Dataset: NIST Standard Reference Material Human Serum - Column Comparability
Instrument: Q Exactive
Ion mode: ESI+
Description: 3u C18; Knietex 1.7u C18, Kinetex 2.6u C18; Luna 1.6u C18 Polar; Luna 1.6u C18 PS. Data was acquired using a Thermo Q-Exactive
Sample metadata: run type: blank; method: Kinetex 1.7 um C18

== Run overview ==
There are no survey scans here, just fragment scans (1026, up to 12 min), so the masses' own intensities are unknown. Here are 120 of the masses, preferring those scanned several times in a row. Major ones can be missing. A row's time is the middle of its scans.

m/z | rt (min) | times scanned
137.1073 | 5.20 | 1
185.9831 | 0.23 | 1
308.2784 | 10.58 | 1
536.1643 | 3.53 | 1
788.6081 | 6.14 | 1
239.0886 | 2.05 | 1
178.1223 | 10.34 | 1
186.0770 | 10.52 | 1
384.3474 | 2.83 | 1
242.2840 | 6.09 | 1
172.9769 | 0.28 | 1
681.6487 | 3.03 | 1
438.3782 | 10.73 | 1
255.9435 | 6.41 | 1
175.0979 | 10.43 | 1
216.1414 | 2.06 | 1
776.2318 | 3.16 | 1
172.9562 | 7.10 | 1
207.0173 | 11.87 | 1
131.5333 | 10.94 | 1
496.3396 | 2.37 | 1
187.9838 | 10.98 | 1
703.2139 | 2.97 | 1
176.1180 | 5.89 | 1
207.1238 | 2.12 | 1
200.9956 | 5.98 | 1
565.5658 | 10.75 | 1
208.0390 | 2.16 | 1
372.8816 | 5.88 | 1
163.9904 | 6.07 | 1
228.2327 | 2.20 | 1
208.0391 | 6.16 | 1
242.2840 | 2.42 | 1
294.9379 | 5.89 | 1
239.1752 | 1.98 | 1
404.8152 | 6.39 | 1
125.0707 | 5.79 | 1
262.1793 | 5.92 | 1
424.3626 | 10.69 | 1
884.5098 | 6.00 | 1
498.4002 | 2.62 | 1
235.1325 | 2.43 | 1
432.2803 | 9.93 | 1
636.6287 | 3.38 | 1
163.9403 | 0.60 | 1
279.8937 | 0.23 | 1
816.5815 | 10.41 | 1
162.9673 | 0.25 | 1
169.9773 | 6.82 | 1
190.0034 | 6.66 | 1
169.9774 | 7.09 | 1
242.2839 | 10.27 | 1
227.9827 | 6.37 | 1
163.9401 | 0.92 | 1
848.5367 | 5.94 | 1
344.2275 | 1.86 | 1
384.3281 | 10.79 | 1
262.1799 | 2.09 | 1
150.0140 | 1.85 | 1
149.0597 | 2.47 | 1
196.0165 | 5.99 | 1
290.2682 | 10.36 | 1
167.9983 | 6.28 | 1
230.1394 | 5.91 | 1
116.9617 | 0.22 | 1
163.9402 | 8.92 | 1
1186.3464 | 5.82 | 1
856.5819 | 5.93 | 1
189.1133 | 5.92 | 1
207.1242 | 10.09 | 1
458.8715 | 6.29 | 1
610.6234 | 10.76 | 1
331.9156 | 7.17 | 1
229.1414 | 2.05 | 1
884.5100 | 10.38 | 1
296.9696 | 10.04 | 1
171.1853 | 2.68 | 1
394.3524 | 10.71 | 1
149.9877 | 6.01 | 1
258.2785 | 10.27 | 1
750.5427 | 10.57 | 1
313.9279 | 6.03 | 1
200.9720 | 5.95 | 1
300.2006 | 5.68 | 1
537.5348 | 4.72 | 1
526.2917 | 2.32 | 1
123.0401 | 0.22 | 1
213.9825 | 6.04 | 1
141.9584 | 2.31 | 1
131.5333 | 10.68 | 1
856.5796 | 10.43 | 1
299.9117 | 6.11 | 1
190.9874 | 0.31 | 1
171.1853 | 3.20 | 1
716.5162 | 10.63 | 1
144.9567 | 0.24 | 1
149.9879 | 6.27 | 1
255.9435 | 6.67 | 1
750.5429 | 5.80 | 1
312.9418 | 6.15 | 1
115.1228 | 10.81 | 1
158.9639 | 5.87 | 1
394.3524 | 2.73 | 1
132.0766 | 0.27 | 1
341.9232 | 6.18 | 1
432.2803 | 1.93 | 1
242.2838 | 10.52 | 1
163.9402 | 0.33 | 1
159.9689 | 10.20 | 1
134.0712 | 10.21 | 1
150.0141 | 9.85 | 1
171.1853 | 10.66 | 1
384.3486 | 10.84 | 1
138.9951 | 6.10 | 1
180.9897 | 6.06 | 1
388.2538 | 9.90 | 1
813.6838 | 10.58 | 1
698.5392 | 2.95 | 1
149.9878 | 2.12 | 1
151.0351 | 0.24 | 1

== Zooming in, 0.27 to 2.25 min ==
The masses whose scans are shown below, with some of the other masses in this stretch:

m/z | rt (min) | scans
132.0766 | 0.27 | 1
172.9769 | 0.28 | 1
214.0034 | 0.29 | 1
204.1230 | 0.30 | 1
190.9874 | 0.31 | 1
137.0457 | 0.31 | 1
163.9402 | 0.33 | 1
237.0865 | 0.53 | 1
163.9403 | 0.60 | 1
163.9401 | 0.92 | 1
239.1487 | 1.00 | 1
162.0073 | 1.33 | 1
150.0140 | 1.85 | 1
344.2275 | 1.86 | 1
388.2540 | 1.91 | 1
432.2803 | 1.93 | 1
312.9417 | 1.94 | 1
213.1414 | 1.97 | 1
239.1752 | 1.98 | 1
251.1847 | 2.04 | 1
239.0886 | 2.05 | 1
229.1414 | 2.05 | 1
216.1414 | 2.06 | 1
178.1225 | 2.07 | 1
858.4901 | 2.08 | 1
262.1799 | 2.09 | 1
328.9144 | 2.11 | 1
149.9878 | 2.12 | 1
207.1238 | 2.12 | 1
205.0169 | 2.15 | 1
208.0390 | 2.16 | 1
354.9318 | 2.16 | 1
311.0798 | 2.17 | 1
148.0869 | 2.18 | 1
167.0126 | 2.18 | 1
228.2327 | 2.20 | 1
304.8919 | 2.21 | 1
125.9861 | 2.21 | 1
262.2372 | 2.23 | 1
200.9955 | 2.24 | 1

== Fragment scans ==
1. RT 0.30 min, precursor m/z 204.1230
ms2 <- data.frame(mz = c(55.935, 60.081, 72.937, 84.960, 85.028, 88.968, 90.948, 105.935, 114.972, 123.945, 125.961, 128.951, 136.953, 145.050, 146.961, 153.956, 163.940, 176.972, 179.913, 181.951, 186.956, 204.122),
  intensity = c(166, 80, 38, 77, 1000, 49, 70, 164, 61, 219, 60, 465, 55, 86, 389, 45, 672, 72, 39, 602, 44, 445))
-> Ion C9H18NO4+, likely [M]+ of C9H18NO4; structure open. Some main peaks are unassigned, so the spectrum may be mixed.

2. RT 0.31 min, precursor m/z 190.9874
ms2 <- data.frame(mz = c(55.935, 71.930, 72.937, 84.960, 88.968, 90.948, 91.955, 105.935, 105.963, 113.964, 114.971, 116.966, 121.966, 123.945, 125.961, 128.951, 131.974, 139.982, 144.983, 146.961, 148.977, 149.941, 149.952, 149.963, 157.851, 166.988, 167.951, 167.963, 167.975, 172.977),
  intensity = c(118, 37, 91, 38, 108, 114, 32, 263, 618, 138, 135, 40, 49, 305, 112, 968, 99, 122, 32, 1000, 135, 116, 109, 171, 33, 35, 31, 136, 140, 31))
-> Likely inorganic or metal-containing ion.

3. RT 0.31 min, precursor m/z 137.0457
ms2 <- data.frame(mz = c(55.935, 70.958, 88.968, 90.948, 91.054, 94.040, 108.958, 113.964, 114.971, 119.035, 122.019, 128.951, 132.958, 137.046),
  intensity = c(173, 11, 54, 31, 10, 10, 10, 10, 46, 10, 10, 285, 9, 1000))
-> Tentative composition C5H5N4O+. The call may need more than this one scan.

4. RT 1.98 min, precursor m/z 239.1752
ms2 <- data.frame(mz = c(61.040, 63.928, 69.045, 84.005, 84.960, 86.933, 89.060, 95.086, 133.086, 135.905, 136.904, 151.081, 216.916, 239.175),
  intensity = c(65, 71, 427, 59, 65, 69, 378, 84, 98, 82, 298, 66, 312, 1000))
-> Ion C13H23N2O2+, likely [M+H]+ of C13H22N2O2; structure open.

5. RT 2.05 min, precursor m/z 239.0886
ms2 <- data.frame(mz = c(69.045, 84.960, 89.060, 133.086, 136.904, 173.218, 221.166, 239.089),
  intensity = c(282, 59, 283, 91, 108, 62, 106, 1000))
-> Tentative composition C10H16NaO5+. This scan alone may not settle the call.

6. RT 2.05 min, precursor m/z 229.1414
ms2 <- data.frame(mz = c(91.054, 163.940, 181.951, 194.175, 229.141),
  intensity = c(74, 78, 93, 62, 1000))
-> Tentative composition C10H22NaO4+. This ion alone may not settle the call.

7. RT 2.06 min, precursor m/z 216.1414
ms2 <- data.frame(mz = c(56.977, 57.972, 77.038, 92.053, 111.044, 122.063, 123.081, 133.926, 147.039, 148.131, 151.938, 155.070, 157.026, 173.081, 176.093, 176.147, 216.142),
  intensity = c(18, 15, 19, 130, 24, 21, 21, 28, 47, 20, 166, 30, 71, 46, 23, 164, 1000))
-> No formula scored well. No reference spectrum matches.

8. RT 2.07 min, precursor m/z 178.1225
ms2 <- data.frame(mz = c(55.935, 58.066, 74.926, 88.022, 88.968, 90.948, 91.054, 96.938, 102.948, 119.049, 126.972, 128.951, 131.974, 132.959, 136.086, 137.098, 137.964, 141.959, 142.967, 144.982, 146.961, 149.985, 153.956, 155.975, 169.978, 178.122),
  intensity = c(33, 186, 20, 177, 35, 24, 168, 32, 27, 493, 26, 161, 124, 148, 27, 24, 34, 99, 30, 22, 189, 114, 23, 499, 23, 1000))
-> Ion formula C11H16NO+; adduct and structure open. This scan alone may not settle the call.

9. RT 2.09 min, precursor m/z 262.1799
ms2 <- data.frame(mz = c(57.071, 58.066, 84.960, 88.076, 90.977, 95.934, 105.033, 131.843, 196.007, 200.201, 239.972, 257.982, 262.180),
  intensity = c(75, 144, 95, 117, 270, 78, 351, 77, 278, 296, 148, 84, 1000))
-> Tentative composition C16H24NO2+. This scan alone may not settle the call.

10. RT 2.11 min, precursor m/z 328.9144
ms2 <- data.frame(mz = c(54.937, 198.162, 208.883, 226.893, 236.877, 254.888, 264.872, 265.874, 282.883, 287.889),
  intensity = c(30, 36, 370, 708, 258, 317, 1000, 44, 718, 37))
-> Likely inorganic or metal-containing ion.

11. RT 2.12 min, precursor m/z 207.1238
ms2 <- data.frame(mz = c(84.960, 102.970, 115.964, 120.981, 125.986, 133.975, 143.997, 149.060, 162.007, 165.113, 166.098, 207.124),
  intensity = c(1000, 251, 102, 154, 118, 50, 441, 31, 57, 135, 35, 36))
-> Tentative composition C10H15N4O+. The call may need more than this one scan. Some main peaks are unassigned, so the spectrum may be mixed.

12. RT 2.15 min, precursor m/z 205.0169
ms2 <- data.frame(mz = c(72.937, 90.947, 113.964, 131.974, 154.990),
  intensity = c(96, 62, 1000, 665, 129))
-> Likely inorganic or metal-containing ion.

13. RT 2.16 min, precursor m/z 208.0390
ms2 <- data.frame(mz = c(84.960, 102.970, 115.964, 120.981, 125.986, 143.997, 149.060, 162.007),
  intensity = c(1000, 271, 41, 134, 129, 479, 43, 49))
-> Likely calcium adduct ion: CaC7H10N3O2+.

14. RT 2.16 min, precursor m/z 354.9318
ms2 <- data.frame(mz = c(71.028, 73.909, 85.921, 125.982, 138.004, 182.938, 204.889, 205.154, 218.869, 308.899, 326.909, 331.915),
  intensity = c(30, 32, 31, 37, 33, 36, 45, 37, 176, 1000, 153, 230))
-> Likely inorganic or metal-containing ion.

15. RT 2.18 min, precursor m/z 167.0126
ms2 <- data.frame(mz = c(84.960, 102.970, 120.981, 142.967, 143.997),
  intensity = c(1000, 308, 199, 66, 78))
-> Likely inorganic or metal-containing ion.

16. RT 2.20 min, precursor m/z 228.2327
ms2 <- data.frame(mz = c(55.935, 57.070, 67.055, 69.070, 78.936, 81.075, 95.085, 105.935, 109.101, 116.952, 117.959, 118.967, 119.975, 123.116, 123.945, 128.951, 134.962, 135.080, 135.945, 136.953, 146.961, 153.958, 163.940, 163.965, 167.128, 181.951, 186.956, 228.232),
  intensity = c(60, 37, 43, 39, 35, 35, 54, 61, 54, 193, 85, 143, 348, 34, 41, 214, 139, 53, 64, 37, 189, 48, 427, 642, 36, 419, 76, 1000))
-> Tentative composition C14H30NO+. The call may need more than this one scan. Some main peaks are unassigned, so the spectrum may be mixed.

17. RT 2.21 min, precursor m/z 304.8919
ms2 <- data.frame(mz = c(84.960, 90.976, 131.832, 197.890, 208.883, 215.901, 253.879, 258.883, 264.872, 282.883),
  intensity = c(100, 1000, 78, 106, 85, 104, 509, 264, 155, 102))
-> Likely inorganic or metal-containing ion.

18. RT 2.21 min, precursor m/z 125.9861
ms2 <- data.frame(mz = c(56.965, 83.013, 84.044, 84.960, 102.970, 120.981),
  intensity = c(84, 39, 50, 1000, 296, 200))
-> Likely calcium adduct ion: CaC3H4NO2+.

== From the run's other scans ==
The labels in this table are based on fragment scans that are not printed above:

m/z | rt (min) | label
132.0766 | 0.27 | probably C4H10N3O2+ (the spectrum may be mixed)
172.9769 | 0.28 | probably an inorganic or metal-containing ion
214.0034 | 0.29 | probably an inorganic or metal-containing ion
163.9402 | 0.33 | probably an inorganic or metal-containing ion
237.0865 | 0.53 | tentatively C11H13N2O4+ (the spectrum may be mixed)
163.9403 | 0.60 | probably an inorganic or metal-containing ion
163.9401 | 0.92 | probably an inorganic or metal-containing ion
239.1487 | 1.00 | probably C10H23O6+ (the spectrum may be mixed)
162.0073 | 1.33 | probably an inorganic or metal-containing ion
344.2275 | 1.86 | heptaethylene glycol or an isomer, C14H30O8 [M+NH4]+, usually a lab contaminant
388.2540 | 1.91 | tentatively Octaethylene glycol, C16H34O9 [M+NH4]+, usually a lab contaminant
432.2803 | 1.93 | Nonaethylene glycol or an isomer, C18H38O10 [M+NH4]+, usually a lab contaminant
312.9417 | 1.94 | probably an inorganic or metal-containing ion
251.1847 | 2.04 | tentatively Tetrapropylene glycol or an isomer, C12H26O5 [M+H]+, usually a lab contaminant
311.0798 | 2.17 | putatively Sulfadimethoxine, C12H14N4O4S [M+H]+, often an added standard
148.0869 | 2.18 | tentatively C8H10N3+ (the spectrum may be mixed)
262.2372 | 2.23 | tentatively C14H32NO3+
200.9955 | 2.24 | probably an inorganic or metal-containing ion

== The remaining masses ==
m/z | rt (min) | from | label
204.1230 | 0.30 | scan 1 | probably C9H18NO4 [M]+ (the spectrum may be mixed)
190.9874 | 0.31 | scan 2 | probably an inorganic or metal-containing ion
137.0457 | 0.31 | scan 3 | tentatively C5H5N4O+
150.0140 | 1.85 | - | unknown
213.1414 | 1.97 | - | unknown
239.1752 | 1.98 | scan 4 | probably C13H22N2O2 [M+H]+
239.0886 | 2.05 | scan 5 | tentatively C10H16NaO5+
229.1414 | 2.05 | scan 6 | tentatively C10H22NaO4+
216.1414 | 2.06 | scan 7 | unknown
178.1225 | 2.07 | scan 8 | probably C11H16NO+
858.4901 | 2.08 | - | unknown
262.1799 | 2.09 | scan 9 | tentatively C16H24NO2+
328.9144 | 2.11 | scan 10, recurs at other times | probably an inorganic or metal-containing ion (perhaps background, or a peak's tail)
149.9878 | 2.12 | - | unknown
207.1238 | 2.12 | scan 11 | tentatively C10H15N4O+ (the spectrum may be mixed)
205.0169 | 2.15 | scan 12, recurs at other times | probably an inorganic or metal-containing ion (perhaps background, or a peak's tail)
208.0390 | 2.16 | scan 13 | probably a calcium adduct ion
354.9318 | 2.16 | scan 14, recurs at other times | probably an inorganic or metal-containing ion (perhaps background, or a peak's tail)
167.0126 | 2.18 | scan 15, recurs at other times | probably an inorganic or metal-containing ion (perhaps background, or a peak's tail)
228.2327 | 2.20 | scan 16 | tentatively C14H30NO+ (the spectrum may be mixed)
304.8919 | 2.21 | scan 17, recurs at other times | probably an inorganic or metal-containing ion (perhaps background, or a peak's tail)
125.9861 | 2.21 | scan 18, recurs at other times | probably a calcium adduct ion (perhaps background, or a peak's tail)